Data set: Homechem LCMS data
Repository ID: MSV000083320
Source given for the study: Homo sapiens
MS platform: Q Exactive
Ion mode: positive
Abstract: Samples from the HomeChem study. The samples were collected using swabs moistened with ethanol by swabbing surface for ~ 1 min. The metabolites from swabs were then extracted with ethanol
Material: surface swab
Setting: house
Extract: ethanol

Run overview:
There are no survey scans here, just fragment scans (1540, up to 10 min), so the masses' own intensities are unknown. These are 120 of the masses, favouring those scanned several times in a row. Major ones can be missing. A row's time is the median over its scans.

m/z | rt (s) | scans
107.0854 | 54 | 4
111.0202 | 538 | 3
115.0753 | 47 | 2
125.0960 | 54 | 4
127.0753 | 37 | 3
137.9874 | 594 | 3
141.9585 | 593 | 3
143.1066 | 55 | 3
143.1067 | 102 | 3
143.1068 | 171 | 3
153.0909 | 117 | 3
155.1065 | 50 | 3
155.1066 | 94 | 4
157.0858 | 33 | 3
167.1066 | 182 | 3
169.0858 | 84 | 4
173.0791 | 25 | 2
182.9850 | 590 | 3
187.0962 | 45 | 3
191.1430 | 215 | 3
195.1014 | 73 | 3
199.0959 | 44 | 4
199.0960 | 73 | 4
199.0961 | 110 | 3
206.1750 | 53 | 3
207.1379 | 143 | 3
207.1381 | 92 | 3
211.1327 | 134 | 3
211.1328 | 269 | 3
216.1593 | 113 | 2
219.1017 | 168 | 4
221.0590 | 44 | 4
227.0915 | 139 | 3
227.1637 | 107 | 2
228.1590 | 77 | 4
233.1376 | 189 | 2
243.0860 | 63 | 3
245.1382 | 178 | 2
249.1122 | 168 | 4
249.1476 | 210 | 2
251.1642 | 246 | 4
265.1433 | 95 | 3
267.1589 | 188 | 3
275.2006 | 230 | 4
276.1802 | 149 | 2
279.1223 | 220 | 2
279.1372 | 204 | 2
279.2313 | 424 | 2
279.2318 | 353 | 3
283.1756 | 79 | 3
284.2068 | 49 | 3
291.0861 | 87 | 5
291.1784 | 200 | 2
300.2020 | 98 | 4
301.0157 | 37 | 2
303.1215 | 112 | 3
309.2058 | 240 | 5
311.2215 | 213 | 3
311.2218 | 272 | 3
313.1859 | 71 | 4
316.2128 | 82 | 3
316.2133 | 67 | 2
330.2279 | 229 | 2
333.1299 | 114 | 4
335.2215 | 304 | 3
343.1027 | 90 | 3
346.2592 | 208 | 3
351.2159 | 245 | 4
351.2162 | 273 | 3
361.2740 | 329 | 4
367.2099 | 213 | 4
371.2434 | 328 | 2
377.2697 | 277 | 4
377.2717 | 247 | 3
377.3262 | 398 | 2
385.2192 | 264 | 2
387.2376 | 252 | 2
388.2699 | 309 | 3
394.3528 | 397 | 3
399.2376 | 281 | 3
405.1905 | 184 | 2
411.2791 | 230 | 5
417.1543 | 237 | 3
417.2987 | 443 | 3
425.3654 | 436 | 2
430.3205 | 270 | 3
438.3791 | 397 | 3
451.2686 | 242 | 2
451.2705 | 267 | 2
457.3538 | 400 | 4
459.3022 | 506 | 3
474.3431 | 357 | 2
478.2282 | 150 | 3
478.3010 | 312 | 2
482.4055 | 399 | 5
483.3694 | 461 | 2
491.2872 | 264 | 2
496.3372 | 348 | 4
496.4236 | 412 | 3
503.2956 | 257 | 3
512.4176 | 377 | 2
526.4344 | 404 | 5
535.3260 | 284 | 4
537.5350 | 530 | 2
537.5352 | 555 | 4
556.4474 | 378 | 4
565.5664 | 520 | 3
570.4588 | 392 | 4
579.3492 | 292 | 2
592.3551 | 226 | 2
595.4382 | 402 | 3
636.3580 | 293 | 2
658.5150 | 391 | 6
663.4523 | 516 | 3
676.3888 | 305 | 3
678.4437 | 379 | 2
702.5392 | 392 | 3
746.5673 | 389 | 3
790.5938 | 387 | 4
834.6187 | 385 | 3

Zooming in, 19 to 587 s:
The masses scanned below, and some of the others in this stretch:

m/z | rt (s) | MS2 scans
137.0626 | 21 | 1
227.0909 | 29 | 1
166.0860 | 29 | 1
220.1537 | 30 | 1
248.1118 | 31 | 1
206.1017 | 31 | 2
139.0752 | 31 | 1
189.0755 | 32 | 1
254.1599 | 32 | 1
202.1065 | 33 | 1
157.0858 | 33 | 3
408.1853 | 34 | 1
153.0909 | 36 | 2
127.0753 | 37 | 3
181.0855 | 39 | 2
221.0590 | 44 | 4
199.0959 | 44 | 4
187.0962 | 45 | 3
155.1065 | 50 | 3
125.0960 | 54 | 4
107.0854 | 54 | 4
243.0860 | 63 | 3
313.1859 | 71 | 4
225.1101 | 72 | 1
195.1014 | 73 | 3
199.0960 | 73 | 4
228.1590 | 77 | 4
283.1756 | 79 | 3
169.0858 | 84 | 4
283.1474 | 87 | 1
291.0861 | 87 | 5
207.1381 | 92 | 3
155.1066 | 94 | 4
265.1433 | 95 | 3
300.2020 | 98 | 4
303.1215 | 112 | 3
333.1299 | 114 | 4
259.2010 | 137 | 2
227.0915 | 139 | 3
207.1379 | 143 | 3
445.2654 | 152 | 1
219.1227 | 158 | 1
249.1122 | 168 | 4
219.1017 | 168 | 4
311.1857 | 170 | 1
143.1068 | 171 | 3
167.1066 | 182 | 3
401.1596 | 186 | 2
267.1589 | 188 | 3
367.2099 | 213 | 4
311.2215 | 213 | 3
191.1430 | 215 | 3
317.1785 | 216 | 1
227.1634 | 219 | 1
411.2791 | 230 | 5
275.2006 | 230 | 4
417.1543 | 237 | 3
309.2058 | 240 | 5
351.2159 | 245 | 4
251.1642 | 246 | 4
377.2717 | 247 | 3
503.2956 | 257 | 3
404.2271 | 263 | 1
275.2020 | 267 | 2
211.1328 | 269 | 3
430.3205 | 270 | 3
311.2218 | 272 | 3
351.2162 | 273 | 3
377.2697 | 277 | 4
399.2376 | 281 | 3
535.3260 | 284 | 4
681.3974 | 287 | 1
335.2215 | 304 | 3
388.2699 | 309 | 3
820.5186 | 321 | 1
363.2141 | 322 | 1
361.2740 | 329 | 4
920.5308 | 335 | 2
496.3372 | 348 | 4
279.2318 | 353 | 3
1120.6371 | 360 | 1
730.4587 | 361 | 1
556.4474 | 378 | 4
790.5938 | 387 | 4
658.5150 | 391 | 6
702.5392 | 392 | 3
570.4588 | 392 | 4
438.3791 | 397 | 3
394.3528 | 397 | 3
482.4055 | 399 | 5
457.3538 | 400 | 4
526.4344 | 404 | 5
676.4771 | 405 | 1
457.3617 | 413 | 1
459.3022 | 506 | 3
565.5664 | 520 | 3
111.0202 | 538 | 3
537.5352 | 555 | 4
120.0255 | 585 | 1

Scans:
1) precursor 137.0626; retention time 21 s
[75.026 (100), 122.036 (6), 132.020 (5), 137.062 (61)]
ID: Ranked ion formulas (unconfirmed): C5H13O2S+ 0.30. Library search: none.

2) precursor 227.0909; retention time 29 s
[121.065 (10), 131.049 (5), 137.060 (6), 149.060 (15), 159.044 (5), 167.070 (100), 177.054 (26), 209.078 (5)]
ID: Ion C11H15O5+, likely [M+H]+ of C11H14O5; structure open. (p = 0.97).
Annotated peaks: 177.054 C10H9O3+ | 167.070 C9H11O3+ (C2H4O2 lost) | 159.044 C10H7O2+ | 149.060 C9H9O2+ (C2H6O3 lost) | 137.060 C8H9O2+ (C3H6O3 lost) | 131.049 C9H7O+ | 121.065 C8H9O+

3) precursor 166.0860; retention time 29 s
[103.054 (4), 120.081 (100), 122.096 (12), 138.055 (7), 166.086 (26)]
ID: Putatively Phenylalanine (C9H11NO2, [M+H]+): NC(Cc1ccccc1)C(=O)O.
Annotated peaks: 166.086 C9H12NO2+ precursor | 120.081 C8H10N+ (CH2O2 lost) | 103.054 C8H7+ (CH5NO2 lost)

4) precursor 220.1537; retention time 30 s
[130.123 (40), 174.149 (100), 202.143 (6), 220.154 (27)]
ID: Ion C10H22NO4+, likely [M+H]+ of C10H21NO4; structure open. (p = 1.00).
Possible structures for C10H21NO4 [M+H]+ (probability): CC(C)CC(C(=O)O)N(CCO)CCO (in silico) (14%) | CCC(C)C(C(=O)O)N(CCO)CCO (in silico) (5%) | something else (81%)
Annotated peaks: 220.154 C10H22NO4+ precursor | 202.143 C10H20NO3+ (H2O lost) | 174.149 C9H20NO2+ (CH2O2 lost) | 130.123 C7H16NO+ (C3H6O3 lost)

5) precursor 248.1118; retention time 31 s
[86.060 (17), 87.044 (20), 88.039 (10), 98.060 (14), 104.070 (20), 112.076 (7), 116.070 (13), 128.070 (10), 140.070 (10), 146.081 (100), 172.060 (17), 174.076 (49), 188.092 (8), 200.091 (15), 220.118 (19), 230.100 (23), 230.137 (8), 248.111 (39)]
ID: Best ion formula, uncertain: C10H18NO6+. (p = 0.83).
Annotated peaks: 248.111 C10H18NO6+ precursor | 220.118 C9H18NO5+ (CO lost) | 200.091 C9H14NO4+ (CH4O2 lost) | 188.092 C8H14NO4+ (C2H4O2 lost) | 174.076 C7H12NO4+ (C3H6O2 lost) | 172.060 C7H10NO4+ (C3H8O2 lost) | 146.081 C6H12NO3+ | 140.070 C7H10NO2+ | 128.070 C6H10NO2+ | 116.070 C5H10NO2+ | 112.076 C6H10NO+ | 104.070 C4H10NO2+ | 98.060 C5H8NO+ | 88.039 C3H6NO2+ | 87.044 C4H7O2+ | 86.060 C4H8NO+

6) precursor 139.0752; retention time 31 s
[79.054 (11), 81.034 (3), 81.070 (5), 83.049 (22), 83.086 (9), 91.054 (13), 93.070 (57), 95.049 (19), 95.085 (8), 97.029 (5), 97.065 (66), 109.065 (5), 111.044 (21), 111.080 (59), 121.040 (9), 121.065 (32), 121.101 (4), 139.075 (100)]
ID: Ion formula C8H11O2+; adduct and structure open. (p = 1.00).
Annotated peaks: 139.075 C8H11O2+ precursor | 121.065 C8H9O+ (H2O lost) | 111.080 C7H11O+ (CO lost) | 111.044 C6H7O2+ (C2H4 lost) | 109.065 C7H9O+ (CH2O lost) | 97.065 C6H9O+ (C2H2O lost) | 97.029 C5H5O2+ (C3H6 lost) | 95.085 C7H11+ (CO2 lost) | 95.049 C6H7O+ (C2H4O lost) | 93.070 C7H9+ (CH2O2 lost) | 91.054 C7H7+ (CH4O2 lost) | 83.086 C6H11+ (C2O2 lost) | 83.049 C5H7O+ (C3H4O lost) | 81.070 C6H9+ (C2H2O2 lost) | 81.034 C5H5O+ (C3H6O lost) | 79.054 C6H7+ (C2H4O2 lost)

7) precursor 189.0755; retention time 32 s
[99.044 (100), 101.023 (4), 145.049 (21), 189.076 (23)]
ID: Best ion formula, uncertain: C8H13O5+. (p = 0.76).
Annotated peaks: 189.076 C8H13O5+ precursor | 145.049 C6H9O4+ (C2H4O lost) | 101.023 C4H5O3+ (C4H8O2 lost) | 99.044 C5H7O2+ (C3H6O3 lost)

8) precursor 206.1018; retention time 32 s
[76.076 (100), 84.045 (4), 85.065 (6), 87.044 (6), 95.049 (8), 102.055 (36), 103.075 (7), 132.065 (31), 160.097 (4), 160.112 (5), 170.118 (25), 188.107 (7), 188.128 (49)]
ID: Ion C8H16NO5+, likely [M+H]+ of C8H15NO5; structure open. (p = 0.76).
Annotated peaks: 160.097 C7H14NO3+ (CH2O2 lost) | 132.065 C5H10NO3+ (C3H6O2 lost) | 103.075 C5H11O2+ | 102.055 C4H8NO2+ | 95.049 C6H7O+ | 87.044 C4H7O2+ | 85.065 C5H9O+ | 84.045 C4H6NO+ | 76.076 C3H10NO+

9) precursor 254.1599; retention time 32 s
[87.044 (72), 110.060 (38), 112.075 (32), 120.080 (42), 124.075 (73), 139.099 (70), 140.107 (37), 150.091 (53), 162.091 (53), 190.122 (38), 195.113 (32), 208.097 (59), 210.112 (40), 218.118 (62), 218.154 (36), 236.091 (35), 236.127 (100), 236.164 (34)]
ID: Best ion formula, uncertain: C10H24NO6+. Another ion of the same compound would help confirm this.

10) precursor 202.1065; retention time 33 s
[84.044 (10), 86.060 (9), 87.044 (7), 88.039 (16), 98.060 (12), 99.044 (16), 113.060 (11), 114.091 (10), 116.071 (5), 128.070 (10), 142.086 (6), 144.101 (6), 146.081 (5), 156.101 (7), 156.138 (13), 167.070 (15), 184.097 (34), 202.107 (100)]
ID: Best ion formula, uncertain: C9H16NO4+. (p = 0.78).
Annotated peaks: 202.107 C9H16NO4+ precursor | 184.097 C9H14NO3+ (H2O lost) | 167.070 C9H11O3+ (H2O + NH3 lost) | 156.101 C8H14NO2+ (CH2O2 lost) | 146.081 C6H12NO3+ (C3H4O lost) | 144.101 C7H14NO2+ (C2H2O2 lost) | 142.086 C7H12NO2+ (C2H4O2 lost) | 128.070 C6H10NO2+ (C3H6O2 lost) | 116.071 C5H10NO2+ (C4H6O2 lost) | 114.091 C6H12NO+ (C3H4O3 lost) | 113.060 C6H9O2+ (C3H7NO2 lost) | 99.044 C5H7O2+ | 98.060 C5H8NO+ | 88.039 C3H6NO2+ | 87.044 C4H7O2+ | 86.060 C4H8NO+ | 84.044 C4H6NO+

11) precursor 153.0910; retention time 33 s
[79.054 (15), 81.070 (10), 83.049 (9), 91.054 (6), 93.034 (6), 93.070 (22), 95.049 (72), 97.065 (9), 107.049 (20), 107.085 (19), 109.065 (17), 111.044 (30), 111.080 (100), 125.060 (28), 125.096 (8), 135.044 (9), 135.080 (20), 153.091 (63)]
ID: Ion formula C9H13O2+; adduct and structure open. (p = 1.00).
Annotated peaks: 153.091 C9H13O2+ precursor | 135.080 C9H11O+ (H2O lost) | 125.060 C7H9O2+ (C2H4 lost) | 111.080 C7H11O+ (C2H2O lost) | 111.044 C6H7O2+ (C3H6 lost) | 109.065 C7H9O+ (C2H4O lost) | 107.085 C8H11+ (CH2O2 lost) | 107.049 C7H7O+ (C2H6O lost) | 97.065 C6H9O+ (C3H4O lost) | 95.049 C6H7O+ (C3H6O lost) | 93.070 C7H9+ (C2H4O2 lost) | 93.034 C6H5O+ (C3H8O lost) | 91.054 C7H7+ (C2H6O2 lost) | 83.049 C5H7O+ (C4H6O lost) | 81.070 C6H9+ (C3H4O2 lost) | 79.054 C6H7+ (C3H6O2 lost)

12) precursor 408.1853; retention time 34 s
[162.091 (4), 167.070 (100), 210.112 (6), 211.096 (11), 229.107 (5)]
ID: Best ion formula, uncertain: C17H30NO10+. (p = 0.62).
Possible structures for C17H26O10 [M+NH4]+ (probability): COc1cc(CC(O)CO)cc(OC)c1OC1OC(CO)C(O)C(O)C1O (21%) | something else (79%)
Annotated peaks: 229.107 C11H17O5+ | 211.096 C11H15O4+ | 210.112 C11H16NO3+ | 167.070 C9H11O3+ | 162.091 C10H12NO+

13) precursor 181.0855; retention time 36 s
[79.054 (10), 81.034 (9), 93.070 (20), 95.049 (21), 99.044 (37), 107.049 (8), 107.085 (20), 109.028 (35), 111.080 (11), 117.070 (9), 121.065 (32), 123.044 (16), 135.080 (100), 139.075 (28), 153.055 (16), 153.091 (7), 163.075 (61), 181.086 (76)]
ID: Ion formula C10H13O3+; adduct and structure open. (p = 1.00).
Annotated peaks: 181.086 C10H13O3+ precursor | 163.075 C10H11O2+ (H2O lost) | 153.091 C9H13O2+ (CO lost) | 153.055 C8H9O3+ (C2H4 lost) | 139.075 C8H11O2+ (C2H2O lost) | 135.080 C9H11O+ (CH2O2 lost) | 123.044 C7H7O2+ (C3H6O lost) | 121.065 C8H9O+ (C2H4O2 lost) | 117.070 C9H9+ (CH2O2 + H2O lost) | 111.080 C7H11O+ (C3H2O2 lost) | 109.028 C6H5O2+ (C4H8O lost) | 107.085 C8H11+ (C2H2O3 lost) | 107.049 C7H7O+ (C3H6O2 lost) | 99.044 C5H7O2+ (C5H6O lost) | 95.049 C6H7O+ (C4H6O2 lost) | 93.070 C7H9+ (C3H4O3 lost) | 81.034 C5H5O+ | 79.054 C6H7+

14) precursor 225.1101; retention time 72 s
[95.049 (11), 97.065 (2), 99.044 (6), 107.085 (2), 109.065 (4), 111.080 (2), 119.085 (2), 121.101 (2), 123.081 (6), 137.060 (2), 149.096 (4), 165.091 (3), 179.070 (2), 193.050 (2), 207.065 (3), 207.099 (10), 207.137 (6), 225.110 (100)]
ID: Best ion formula, uncertain: C10H18NaO4+. The call may need more than this one scan. (p = 0.74).
Annotated peaks: 225.110 C10H18NaO4+ precursor | 207.099 C10H16NaO3+ (H2O lost) | 165.091 C10H13O2+ | 149.096 C10H13O+ | 137.060 C8H9O2+ | 123.081 C8H11O+ | 121.101 C9H13+ | 119.085 C9H11+ | 111.080 C7H11O+ | 109.065 C7H9O+ | 107.085 C8H11+ | 99.044 C5H7O2+ | 97.065 C6H9O+ | 95.049 C6H7O+

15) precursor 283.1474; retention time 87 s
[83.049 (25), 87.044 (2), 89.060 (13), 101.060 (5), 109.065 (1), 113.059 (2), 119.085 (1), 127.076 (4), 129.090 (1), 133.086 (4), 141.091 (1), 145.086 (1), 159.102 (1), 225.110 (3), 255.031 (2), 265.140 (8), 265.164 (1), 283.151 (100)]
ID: Fragments with one fitting formula: 127.076 C7H11O2+, 101.060 C5H9O2+, 89.060 C4H9O2+, 87.044 C4H7O2+, 83.049 C5H7O+. Possible markers: 89.060 (polyethylene glycol unit). No confident formula. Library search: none.

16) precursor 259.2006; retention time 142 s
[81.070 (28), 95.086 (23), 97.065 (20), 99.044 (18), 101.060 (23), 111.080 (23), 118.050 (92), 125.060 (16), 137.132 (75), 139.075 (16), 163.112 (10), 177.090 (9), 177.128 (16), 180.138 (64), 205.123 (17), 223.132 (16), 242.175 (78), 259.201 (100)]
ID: Precursor loses NH3 to 242.175. Ranked ion formulas (unconfirmed): C13H27N2O3+ 0.82. The first would be C13H26N2O3 as [M+H]+. If C13H27N2O3+: fragments: 242.175 C13H24NO3+, 180.138 C11H18NO+, 177.128 C12H17O+, 163.112 C11H15O+, 139.075 C8H11O2+, 137.132 C10H17+, 125.060 C7H9O2+, 118.050 C4H8NO3+, 111.080 C7H11O+, 101.060 C5H9O2+, 99.044 C5H7O2+, 97.065 C6H9O+, 95.086 C7H11+, 81.070 C6H9+. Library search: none.

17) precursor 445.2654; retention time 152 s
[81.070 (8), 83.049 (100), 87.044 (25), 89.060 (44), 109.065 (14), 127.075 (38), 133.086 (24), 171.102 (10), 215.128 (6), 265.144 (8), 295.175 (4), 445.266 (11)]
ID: Ion C19H41O11+, likely [M+H]+ of C19H40O11; structure open. (p = 0.81).
Annotated peaks: 445.266 C19H41O11+ precursor | 295.175 C13H27O7+ | 215.128 C11H19O4+ | 171.102 C9H15O3+ | 133.086 C6H13O3+ | 127.075 C7H11O2+ | 109.065 C7H9O+ | 89.060 C4H9O2+ | 87.044 C4H7O2+ | 83.049 C5H7O+ | 81.070 C6H9+

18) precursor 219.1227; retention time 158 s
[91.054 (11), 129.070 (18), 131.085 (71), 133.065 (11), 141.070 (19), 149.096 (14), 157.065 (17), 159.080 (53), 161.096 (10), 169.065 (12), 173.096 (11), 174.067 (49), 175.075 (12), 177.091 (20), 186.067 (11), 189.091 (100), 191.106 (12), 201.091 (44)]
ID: Ion formula C10H19O5+; adduct and structure open. Another ion of the same compound would help confirm this. Some main peaks are unassigned, so the spectrum may be mixed.

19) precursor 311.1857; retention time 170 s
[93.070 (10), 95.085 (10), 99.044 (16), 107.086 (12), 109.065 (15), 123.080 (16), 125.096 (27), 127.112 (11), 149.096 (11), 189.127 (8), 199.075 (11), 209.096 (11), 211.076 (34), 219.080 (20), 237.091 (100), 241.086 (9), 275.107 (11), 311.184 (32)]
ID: Best ion formula, uncertain: C17H27O5+. This scan alone may not settle the call.

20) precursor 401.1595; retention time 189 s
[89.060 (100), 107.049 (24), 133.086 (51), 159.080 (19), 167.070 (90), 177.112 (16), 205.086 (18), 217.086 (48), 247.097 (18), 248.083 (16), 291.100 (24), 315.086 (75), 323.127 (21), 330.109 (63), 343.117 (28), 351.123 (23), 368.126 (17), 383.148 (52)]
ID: Likely calcium adduct ion: CaC16H29N2O7+. (p = 0.58)

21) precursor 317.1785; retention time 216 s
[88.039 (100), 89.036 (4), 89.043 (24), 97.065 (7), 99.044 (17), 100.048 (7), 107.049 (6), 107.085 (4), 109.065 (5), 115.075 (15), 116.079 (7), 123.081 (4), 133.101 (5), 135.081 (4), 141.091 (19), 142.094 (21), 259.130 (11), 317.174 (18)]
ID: Fragments with one fitting formula: 141.091 C8H13O2+, 133.101 C10H13+, 115.075 C6H11O2+, 107.049 C7H7O+, 99.044 C5H7O2+, 88.039 C3H6NO2+. No confident formula. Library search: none.

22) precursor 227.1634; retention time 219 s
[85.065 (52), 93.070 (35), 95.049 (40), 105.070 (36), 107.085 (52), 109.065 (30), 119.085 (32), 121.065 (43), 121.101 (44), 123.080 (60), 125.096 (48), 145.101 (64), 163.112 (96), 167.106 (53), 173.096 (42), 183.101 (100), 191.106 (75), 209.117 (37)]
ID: Ion C13H23O3+, likely [M+H]+ of C13H22O3; structure open. (p = 0.87).
Annotated peaks: 183.101 C10H15O3+ (C3H8 lost) | 167.106 C10H15O2+ (C3H8O lost) | 163.112 C11H15O+ | 145.101 C11H13+ | 123.080 C8H11O+ | 121.101 C9H13+ | 121.065 C8H9O+ | 119.085 C9H11+ | 109.065 C7H9O+ | 107.085 C8H11+ | 105.070 C8H9+ | 95.049 C6H7O+ | 93.070 C7H9+ | 85.065 C5H9O+

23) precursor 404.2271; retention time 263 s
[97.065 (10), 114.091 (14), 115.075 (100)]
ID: Ranked ion formulas (unconfirmed): C19H34NO8+ 0.82. If C19H34NO8+: fragment formulas: 115.075 C6H11O2+, 97.065 C6H9O+. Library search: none.

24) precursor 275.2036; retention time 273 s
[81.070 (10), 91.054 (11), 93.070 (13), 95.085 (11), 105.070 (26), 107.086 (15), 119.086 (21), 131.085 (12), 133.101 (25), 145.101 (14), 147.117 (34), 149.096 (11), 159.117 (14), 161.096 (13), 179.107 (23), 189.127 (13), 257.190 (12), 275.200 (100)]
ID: Ranked ion formulas (unconfirmed): C15H31O2S+ 0.76. The first would be C15H30O2S as [M+H]+. If C15H31O2S+: assigned product ions: 147.117 C11H15+, 133.101 C10H13+, 119.086 C9H11+, 107.086 C8H11+, 105.070 C8H9+, 95.085 C7H11+, 93.070 C7H9+, 91.054 C7H7+, 81.070 C6H9+. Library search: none.

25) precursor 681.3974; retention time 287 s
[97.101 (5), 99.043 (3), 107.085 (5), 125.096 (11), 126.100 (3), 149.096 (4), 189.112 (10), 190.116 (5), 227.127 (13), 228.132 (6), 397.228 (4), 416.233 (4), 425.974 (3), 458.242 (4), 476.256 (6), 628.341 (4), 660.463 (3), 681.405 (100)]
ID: Fragments with one fitting formula: 149.096 C10H13O+, 107.085 C8H11+, 97.101 C7H13+. No confident formula. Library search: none.

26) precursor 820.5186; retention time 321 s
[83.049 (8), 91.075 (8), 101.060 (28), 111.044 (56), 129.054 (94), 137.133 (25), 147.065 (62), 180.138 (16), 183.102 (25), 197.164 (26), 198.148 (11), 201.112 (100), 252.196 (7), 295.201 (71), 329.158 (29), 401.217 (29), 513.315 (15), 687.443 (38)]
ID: Fragments with one fitting formula: 137.133 C10H17+, 129.054 C6H9O3+, 111.044 C6H7O2+, 101.060 C5H9O2+, 91.075 C4H11O2+, 83.049 C5H7O+. No confident formula. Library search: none.

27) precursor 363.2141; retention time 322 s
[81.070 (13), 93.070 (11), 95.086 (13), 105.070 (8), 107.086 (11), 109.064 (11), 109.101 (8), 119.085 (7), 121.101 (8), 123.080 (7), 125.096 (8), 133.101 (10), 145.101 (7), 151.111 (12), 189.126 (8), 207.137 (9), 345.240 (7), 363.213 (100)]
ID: Best ion formula, uncertain: C19H32NaO5+. Another ion of the same compound would help confirm this. (p = 0.86).
Annotated peaks: 363.213 C19H32NaO5+ precursor | 207.137 C13H19O2+ | 189.126 C13H17O+ | 151.111 C10H15O+ | 145.101 C11H13+ | 133.101 C10H13+ | 123.080 C8H11O+ | 121.101 C9H13+ | 119.085 C9H11+ | 109.101 C8H13+ | 109.064 C7H9O+ | 107.086 C8H11+ | 105.070 C8H9+ | 95.086 C7H11+ | 93.070 C7H9+ | 81.070 C6H9+

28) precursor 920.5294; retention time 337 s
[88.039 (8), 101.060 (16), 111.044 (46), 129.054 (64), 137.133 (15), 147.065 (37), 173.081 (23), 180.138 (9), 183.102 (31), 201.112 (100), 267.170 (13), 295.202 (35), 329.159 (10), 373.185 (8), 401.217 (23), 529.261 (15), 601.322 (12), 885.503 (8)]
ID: Fragments with one fitting formula: 147.065 C6H11O4+, 137.133 C10H17+, 129.054 C6H9O3+, 111.044 C6H7O2+, 101.060 C5H9O2+, 88.039 C3H6NO2+. No confident formula. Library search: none.

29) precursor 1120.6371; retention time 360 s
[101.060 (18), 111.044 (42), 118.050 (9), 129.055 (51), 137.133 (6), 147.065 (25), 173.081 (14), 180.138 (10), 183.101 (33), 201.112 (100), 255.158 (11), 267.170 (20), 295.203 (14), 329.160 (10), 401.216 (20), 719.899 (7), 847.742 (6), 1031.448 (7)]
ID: Fragments with one fitting formula: 129.055 C6H9O3+, 118.050 C4H8NO3+, 111.044 C6H7O2+, 101.060 C5H9O2+. No confident formula. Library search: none.

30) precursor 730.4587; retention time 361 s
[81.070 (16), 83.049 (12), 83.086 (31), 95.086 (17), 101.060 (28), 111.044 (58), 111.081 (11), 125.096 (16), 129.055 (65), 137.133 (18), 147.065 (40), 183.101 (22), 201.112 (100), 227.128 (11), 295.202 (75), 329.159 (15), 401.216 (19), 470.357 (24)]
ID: Fragments with one fitting formula: 137.133 C10H17+, 129.055 C6H9O3+, 111.081 C7H11O+, 111.044 C6H7O2+, 101.060 C5H9O2+, 95.086 C7H11+, 83.086 C6H11+, 83.049 C5H7O+, 81.070 C6H9+. No confident formula. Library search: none.

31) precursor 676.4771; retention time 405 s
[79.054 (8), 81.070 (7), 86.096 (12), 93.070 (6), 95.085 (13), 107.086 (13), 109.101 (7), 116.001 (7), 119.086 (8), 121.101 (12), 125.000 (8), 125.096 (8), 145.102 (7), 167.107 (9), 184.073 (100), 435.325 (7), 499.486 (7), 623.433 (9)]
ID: Fragments with one fitting formula: 167.107 C10H15O2+, 145.102 C11H13+, 121.101 C9H13+, 119.086 C9H11+, 109.101 C8H13+, 107.086 C8H11+, 95.085 C7H11+, 93.070 C7H9+, 86.096 C5H12N+, 81.070 C6H9+, 79.054 C6H7+. No confident formula. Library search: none.

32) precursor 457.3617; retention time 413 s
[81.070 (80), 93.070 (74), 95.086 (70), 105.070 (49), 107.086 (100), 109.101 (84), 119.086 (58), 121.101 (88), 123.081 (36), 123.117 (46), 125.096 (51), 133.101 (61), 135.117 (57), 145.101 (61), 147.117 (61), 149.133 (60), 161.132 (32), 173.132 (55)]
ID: Fragments with one fitting formula: 173.132 C13H17+, 161.132 C12H17+, 149.133 C11H17+, 147.117 C11H15+, 145.101 C11H13+, 135.117 C10H15+, 133.101 C10H13+, 123.117 C9H15+, 123.081 C8H11O+, 121.101 C9H13+, 119.086 C9H11+, 109.101 C8H13+, 107.086 C8H11+, 105.070 C8H9+, 95.086 C7H11+, 93.070 C7H9+, 81.070 C6H9+. Ranked ion formulas (unconfirmed): C25H49N2O5+ 0.24. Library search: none.

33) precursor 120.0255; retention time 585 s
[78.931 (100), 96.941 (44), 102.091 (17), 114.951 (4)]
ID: Likely inorganic or metal-containing ion. (p = 0.80)

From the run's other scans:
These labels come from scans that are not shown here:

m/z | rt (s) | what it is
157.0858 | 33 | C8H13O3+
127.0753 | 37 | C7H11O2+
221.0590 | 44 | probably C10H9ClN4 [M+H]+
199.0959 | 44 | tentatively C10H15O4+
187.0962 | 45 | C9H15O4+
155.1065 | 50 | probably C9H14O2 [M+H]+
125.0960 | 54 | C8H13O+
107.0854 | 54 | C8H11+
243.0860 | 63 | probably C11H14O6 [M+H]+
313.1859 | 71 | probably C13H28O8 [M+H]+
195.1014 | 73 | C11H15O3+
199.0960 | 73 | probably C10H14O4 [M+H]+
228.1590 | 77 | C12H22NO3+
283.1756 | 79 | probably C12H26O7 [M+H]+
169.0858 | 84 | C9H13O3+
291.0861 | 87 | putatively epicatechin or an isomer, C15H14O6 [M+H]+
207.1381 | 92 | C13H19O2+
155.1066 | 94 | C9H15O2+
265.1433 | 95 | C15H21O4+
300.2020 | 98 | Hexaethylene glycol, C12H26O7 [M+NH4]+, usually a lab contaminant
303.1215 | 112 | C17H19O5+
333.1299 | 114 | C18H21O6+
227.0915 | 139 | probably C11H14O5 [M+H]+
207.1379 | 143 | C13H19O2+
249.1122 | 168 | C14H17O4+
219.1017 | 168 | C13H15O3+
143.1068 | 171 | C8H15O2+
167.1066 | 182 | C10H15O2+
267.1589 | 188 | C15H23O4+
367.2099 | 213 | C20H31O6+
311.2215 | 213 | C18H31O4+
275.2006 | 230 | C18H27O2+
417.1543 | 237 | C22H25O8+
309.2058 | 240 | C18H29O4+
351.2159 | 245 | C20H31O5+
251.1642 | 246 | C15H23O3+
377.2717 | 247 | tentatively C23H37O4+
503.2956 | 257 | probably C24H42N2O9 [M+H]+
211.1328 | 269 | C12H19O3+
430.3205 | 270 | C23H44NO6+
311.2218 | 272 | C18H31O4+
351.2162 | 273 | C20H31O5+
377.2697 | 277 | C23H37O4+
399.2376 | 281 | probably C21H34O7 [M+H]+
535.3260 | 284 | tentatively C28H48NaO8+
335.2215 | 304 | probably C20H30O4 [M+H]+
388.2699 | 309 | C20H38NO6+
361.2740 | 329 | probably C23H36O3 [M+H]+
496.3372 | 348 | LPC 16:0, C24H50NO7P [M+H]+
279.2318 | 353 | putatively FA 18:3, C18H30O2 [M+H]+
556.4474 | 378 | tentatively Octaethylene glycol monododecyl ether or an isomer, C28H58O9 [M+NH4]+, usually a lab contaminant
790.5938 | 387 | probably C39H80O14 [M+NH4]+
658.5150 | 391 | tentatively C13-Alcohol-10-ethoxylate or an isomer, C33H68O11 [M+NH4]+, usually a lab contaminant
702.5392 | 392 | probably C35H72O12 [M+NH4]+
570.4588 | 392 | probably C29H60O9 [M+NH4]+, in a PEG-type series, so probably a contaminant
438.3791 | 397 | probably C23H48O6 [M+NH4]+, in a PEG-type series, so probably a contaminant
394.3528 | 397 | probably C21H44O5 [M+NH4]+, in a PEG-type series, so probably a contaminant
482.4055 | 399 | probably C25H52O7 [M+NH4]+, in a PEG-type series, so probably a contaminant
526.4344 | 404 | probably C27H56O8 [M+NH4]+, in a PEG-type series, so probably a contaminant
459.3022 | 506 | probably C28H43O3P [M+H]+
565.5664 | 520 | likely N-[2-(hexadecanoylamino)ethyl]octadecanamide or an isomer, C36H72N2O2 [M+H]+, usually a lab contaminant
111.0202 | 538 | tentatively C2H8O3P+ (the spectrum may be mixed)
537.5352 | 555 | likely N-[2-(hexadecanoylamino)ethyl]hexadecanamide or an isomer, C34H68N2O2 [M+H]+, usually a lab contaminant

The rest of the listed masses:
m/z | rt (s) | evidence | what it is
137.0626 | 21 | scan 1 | unassigned
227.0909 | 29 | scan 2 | probably C11H14O5 [M+H]+
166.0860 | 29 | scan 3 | putatively Phenylalanine, C9H11NO2 [M+H]+
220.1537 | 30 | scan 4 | probably C10H21NO4 [M+H]+
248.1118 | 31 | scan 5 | tentatively C10H18NO6+
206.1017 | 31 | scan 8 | probably C8H15NO5 [M+H]+
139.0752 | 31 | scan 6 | C8H11O2+
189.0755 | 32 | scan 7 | tentatively C8H13O5+
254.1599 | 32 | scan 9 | tentatively C10H24NO6+
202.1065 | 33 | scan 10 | tentatively C9H16NO4+
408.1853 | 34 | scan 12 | tentatively C17H30NO10+
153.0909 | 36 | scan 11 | C9H13O2+
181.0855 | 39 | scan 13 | C10H13O3+
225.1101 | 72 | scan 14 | tentatively C10H18NaO4+
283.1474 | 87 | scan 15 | unassigned
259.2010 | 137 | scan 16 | unassigned
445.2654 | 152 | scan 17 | probably C19H40O11 [M+H]+
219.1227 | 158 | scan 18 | probably C10H19O5+ (the spectrum may be mixed)
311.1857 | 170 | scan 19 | tentatively C17H27O5+
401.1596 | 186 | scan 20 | probably a calcium adduct ion
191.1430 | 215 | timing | probably [M+H-2H2O]+ of the molecule that gives 227.1634 (C13H22O3)
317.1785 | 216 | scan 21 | unassigned
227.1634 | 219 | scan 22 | probably C13H22O3 [M+H]+
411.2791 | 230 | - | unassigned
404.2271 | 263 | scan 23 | unassigned
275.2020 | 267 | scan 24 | unassigned
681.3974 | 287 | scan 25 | unassigned
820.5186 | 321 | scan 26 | unassigned
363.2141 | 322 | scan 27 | tentatively C19H32NaO5+
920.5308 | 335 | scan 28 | unassigned
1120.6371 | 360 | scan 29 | unassigned
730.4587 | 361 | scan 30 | unassigned
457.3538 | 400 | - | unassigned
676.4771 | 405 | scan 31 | unassigned
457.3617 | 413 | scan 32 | unassigned
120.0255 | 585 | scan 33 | probably an inorganic or metal-containing ion

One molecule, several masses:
- At 219 s, 2 masses probably come from one molecule, C13H22O3: 227.1634 [M+H]+ and 191.1430 [M+H-2H2O]+.